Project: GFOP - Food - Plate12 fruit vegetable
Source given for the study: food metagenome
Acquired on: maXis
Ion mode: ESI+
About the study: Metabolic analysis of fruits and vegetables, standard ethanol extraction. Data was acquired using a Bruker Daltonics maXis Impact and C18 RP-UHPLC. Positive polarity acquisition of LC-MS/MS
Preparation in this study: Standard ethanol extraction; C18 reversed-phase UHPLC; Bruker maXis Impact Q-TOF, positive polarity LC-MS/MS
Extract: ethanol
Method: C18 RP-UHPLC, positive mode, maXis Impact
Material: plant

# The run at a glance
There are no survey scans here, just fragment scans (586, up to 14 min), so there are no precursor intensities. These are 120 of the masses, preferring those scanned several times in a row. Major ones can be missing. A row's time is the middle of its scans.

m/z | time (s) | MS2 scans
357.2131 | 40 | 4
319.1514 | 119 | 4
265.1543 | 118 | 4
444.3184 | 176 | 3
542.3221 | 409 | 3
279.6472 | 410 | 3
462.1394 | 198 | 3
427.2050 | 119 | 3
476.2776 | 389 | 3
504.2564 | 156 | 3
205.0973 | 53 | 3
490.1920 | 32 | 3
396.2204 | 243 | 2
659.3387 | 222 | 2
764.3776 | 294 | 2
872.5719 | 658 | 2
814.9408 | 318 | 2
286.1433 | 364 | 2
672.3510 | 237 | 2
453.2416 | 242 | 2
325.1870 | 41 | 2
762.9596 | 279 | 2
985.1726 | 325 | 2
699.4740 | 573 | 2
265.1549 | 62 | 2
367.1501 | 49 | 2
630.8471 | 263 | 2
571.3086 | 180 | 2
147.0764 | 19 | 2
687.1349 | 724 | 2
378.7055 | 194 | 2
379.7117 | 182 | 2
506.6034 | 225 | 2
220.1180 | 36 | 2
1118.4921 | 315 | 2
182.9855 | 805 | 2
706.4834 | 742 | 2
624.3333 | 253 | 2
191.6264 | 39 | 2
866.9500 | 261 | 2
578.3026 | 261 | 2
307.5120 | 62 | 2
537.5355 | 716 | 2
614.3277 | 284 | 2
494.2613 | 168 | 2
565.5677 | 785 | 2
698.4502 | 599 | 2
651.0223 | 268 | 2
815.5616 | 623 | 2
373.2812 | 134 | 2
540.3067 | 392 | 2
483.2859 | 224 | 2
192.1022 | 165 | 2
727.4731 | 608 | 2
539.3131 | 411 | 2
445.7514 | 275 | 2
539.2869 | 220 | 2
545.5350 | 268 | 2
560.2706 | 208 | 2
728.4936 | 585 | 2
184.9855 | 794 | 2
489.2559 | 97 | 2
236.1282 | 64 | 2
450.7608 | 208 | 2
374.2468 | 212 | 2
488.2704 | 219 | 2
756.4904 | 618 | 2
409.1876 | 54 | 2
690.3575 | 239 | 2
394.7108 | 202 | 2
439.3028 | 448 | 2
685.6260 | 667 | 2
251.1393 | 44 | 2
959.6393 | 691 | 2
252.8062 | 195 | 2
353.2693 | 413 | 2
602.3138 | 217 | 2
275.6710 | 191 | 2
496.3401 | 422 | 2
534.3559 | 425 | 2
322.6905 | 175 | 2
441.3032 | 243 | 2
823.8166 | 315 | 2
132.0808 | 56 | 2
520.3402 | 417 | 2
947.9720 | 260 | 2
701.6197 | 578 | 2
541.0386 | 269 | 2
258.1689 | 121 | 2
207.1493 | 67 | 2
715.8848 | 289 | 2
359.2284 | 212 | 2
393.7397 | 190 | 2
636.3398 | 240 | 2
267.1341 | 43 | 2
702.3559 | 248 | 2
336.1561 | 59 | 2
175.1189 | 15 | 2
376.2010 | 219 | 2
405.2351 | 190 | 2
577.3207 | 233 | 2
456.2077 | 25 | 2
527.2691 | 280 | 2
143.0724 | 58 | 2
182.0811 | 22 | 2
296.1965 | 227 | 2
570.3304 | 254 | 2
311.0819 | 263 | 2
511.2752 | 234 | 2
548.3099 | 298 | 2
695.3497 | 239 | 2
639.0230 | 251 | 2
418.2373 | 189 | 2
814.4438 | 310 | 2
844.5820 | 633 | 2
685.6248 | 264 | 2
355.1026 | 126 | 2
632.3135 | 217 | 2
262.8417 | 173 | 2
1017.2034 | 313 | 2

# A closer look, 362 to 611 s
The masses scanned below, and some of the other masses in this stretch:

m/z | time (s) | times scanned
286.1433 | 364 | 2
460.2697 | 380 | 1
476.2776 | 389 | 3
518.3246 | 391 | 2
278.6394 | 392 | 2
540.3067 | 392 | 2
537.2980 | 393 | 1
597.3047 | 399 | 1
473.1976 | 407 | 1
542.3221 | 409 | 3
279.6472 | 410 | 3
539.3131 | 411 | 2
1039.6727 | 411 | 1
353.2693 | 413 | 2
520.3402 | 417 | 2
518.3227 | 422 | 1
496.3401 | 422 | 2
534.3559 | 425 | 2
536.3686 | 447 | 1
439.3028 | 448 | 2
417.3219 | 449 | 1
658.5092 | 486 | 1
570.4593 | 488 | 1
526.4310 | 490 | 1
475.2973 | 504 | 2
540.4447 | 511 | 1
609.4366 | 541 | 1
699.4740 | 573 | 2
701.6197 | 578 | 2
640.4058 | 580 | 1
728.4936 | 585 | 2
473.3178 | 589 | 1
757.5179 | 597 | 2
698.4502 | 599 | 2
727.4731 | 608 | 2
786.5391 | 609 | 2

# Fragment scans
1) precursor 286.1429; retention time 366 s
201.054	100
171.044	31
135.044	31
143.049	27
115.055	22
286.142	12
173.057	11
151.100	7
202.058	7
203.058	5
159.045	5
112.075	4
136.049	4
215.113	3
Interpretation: Putatively Piperine (C17H19NO3, [M+H]+): O=C(C=CC=Cc1ccc2c(c1)OCO2)N1CCCCC1. (Alkaloids and derivatives).
Annotated peaks: 286.142 = C17H20NO3+ (precursor); 201.054 = C12H9O3+ from *C(=O)C=CC=Cc1ccc2c(c1)OCO2; 171.044 = C11H7O2+; 159.045 = C10H7O2+; 143.049 = C10H7O+; 135.044 = C8H7O2+; 115.055 = C9H7+; 112.075 = C6H10NO+ from *C(=O)N1CCCCC1

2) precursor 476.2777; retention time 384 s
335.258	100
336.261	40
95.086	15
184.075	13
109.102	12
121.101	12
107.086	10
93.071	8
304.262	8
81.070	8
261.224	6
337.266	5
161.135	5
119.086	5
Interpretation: Ion formula C23H43NO7P+; adduct and structure open. Class: Glycerophospholipids.
Annotated peaks: 335.258 = C21H35O3+; 184.075 = C12H10NO+; 121.101 = C9H13+; 119.086 = C9H11+; 109.102 = C8H13+; 107.086 = C8H11+; 95.086 = C7H11+; 81.070 = C6H9+

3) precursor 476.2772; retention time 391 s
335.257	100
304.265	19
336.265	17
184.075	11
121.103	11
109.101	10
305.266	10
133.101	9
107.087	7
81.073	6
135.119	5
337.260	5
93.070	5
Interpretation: Ion formula C23H43NO7P+; adduct and structure open. Class: Glycerophospholipids.
Annotated peaks: 336.265 = C17H39NO3P+; 335.257 = C21H35O3+; 133.101 = C10H13+; 109.101 = C8H13+; 93.070 = C7H9+

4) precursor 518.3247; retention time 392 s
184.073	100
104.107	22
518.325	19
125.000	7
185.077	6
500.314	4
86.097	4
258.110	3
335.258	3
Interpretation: Fragments are those of a lysophosphatidylcholine. Mass fits LPC 18:3, C26H48NO7P, as [M+H]+. Double-bond position and branching are not determined.
Annotated peaks: 518.325 = C26H49NO7P+ (precursor); 500.314 = C26H47NO6P+ (loss of H2O); 184.073 = C5H15NO4P+; 125.000 = C2H6O4P+; 104.107 = C5H14NO+; 86.097 = C5H12N+

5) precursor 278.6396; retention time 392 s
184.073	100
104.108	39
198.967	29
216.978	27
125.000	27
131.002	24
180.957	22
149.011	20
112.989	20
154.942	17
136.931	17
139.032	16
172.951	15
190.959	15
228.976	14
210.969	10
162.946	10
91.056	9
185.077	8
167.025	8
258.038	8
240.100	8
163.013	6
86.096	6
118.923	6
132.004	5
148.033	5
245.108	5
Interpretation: No confident formula. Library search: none.

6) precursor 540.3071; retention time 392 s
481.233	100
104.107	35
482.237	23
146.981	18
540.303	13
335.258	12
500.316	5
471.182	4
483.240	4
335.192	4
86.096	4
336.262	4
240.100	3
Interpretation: Elutes with scan 4, and the two masses fit one molecule, C26H48NO7P, as [M+H]+ there and [M+Na]+ here. The ion is then C26H48NNaO7P+.
Annotated peaks: 540.303 = C26H48NNaO7P+ (precursor); 500.316 = C26H47NO6P+ (loss of HNaO); 481.233 = C23H39NaO7P+ (loss of C3H9N); 335.258 = C21H35O3+; 146.981 = C2H5NaO4P+; 104.107 = C5H14NO+

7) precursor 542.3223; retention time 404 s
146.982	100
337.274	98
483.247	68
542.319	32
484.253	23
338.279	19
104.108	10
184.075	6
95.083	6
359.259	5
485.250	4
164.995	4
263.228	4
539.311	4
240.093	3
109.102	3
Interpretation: Ion C26H50NNaO7P+, likely [M+Na]+ of C26H50NO7P; structure open. Class: Glycerophospholipids.
Annotated peaks: 542.319 = C26H50NNaO7P+ (precursor); 359.259 = C23H35O3+; 337.274 = C21H37O3+; 184.075 = C12H10NO+; 146.982 = C2H5NaO4P+

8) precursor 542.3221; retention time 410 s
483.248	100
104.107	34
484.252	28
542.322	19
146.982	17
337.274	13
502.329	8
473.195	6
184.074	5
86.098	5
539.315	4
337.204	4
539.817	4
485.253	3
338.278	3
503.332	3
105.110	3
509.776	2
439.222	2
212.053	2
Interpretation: Ion C26H50NNaO7P+, likely [M+Na]+ of C26H50NO7P; structure open. Class: Glycerophospholipids.
Annotated peaks: 483.248 = C23H41NaO7P+ (loss of C3H9N); 337.274 = C21H37O3+; 146.982 = C2H5NaO4P+; 104.107 = C5H14NO+

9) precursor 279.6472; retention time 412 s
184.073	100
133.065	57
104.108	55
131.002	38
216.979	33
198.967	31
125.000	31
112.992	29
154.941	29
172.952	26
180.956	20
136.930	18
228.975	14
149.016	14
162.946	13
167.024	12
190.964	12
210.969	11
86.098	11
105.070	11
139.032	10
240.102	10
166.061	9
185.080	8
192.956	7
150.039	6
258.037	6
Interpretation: No confident formula. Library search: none.

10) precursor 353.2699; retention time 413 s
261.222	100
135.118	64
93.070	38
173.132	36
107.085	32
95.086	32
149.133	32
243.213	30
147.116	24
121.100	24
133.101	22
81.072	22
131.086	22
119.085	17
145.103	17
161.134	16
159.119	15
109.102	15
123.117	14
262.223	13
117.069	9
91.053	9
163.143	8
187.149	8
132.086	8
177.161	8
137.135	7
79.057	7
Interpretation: [M+H]+ of MG 18:3, C21H36O4.
Annotated peaks: 261.222 = C18H29O+ (loss of C3H8O3); 173.132 = C13H17+; 149.133 = C11H17+; 147.116 = C11H15+; 135.118 = C10H15+; 133.101 = C10H13+; 131.086 = C10H11+; 123.117 = C9H15+; 119.085 = C9H11+; 117.069 = C9H9+; 109.102 = C8H13+; 107.085 = C8H11+; 95.086 = C7H11+; 93.070 = C7H9+

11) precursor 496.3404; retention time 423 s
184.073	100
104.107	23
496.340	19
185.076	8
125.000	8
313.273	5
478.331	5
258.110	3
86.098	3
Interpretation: [M+H]+ of LPC 16:0, C24H50NO7P (rule-based lipid annotation).
Annotated peaks: 496.340 = C24H51NO7P+ (precursor); 478.331 = C24H49NO6P+ (loss of H2O); 313.273 = C19H37O3+; 184.073 = C5H15NO4P+; 125.000 = C2H6O4P+; 104.107 = C5H14NO+

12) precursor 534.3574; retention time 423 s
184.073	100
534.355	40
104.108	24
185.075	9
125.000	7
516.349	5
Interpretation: [M+H]+ of LPC 19:2, C27H52NO7P (rule-based lipid annotation).
Annotated peaks: 534.355 = C27H53NO7P+ (precursor); 184.073 = C5H15NO4P+; 125.000 = C2H6O4P+

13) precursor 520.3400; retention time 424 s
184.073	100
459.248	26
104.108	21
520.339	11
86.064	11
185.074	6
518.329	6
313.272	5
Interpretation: Level 3: LPC 18:2 | C26H50NO7P | [M+H]+.
Annotated peaks: 520.339 = C26H51NO7P+ (precursor); 184.073 = C5H15NO4P+; 104.108 = C5H14NO+

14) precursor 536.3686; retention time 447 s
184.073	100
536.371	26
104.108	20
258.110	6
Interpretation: Tentatively the lipid LPC 19:1 (C27H54NO7P, [M+H]+).
Annotated peaks: 536.371 = C27H55NO7P+ (precursor); 258.110 = C8H21NO6P+; 104.108 = C5H14NO+

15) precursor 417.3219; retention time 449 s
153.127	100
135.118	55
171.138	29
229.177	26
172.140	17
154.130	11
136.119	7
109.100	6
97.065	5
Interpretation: Ion formula probably C23H45O6+.
Annotated peaks: 171.138 = C10H19O2+; 153.127 = C10H17O+; 135.118 = C10H15+; 109.100 = C8H13+; 97.065 = C6H9O+

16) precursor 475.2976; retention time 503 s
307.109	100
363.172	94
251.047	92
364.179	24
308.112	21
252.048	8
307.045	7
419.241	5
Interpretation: Ion C28H44O4P+, likely [M+H]+ of C28H43O4P; structure open. Class: Organic phosphoric acids and derivatives.
Annotated peaks: 364.179 = C20H29O4P+•; 363.172 = C20H28O4P+; 307.109 = C16H20O4P+; 251.047 = C12H12O4P+

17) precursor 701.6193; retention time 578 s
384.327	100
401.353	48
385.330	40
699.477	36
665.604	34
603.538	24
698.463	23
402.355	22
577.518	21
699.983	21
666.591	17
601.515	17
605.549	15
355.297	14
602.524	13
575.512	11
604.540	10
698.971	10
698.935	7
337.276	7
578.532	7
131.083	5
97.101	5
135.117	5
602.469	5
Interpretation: Ion formula probably C44H81N2O4+.

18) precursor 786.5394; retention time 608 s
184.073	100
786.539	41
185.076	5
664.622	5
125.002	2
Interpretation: Ion formula probably C44H78NNaO7P+. This ion alone may not settle the call.

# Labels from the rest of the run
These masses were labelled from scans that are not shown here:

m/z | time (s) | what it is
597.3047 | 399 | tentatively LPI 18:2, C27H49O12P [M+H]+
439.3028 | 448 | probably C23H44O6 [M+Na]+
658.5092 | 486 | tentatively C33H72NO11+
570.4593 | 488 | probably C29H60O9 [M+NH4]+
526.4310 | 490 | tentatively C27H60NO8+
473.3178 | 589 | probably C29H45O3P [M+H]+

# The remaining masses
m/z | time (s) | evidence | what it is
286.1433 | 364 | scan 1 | putatively Piperine, C17H19NO3 [M+H]+
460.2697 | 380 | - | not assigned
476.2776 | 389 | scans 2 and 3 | C23H43NO7P+
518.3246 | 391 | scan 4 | LPC 18:3, C26H48NO7P [M+H]+
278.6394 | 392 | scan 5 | not assigned
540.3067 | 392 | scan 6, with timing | probably [M+Na]+ of the molecule that gives 518.3246 (LPC 18:3)
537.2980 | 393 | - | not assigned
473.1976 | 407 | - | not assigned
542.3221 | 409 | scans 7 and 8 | probably C26H50NO7P [M+Na]+
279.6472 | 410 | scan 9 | not assigned
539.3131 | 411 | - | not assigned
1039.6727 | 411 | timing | probably [2M+H]+ of the molecule that gives 542.3221 (C26H50NO7P)
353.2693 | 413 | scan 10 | MG 18:3, C21H36O4 [M+H]+
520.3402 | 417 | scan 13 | LPC 18:2, C26H50NO7P [M+H]+
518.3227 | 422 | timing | probably [M+Na]+ of the molecule that gives 496.3401 (LPC 16:0)
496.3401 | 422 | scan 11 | LPC 16:0, C24H50NO7P [M+H]+
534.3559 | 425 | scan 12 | LPC 19:2, C27H52NO7P [M+H]+
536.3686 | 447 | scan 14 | tentatively LPC 19:1, C27H54NO7P [M+H]+
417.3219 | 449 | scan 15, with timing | probably [M+H]+ of the molecule that gives 439.3028 (C23H44O6)
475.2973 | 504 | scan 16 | probably C28H43O4P [M+H]+
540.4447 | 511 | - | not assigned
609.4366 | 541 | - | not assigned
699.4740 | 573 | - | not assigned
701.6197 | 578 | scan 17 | tentatively C44H81N2O4+
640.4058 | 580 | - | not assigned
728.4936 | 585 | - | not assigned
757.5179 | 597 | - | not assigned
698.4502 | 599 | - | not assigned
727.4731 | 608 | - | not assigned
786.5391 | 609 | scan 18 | tentatively C44H78NNaO7P+

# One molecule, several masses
- At 391 s, 2 masses probably come from one molecule, LPC 18:3 (C26H48NO7P): 518.3246 [M+H]+ and 540.3067 [M+Na]+.
- At 409 s, 2 masses probably come from one molecule, C26H50NO7P: 542.3221 [M+Na]+ and 1039.6727 [2M+H]+.
- At 422 s, 2 masses probably come from one molecule, LPC 16:0 (C24H50NO7P): 496.3401 [M+H]+ and 518.3227 [M+Na]+.
- At 448 s, 2 masses probably come from one molecule, C23H44O6: 439.3028 [M+Na]+ and 417.3219 [M+H]+.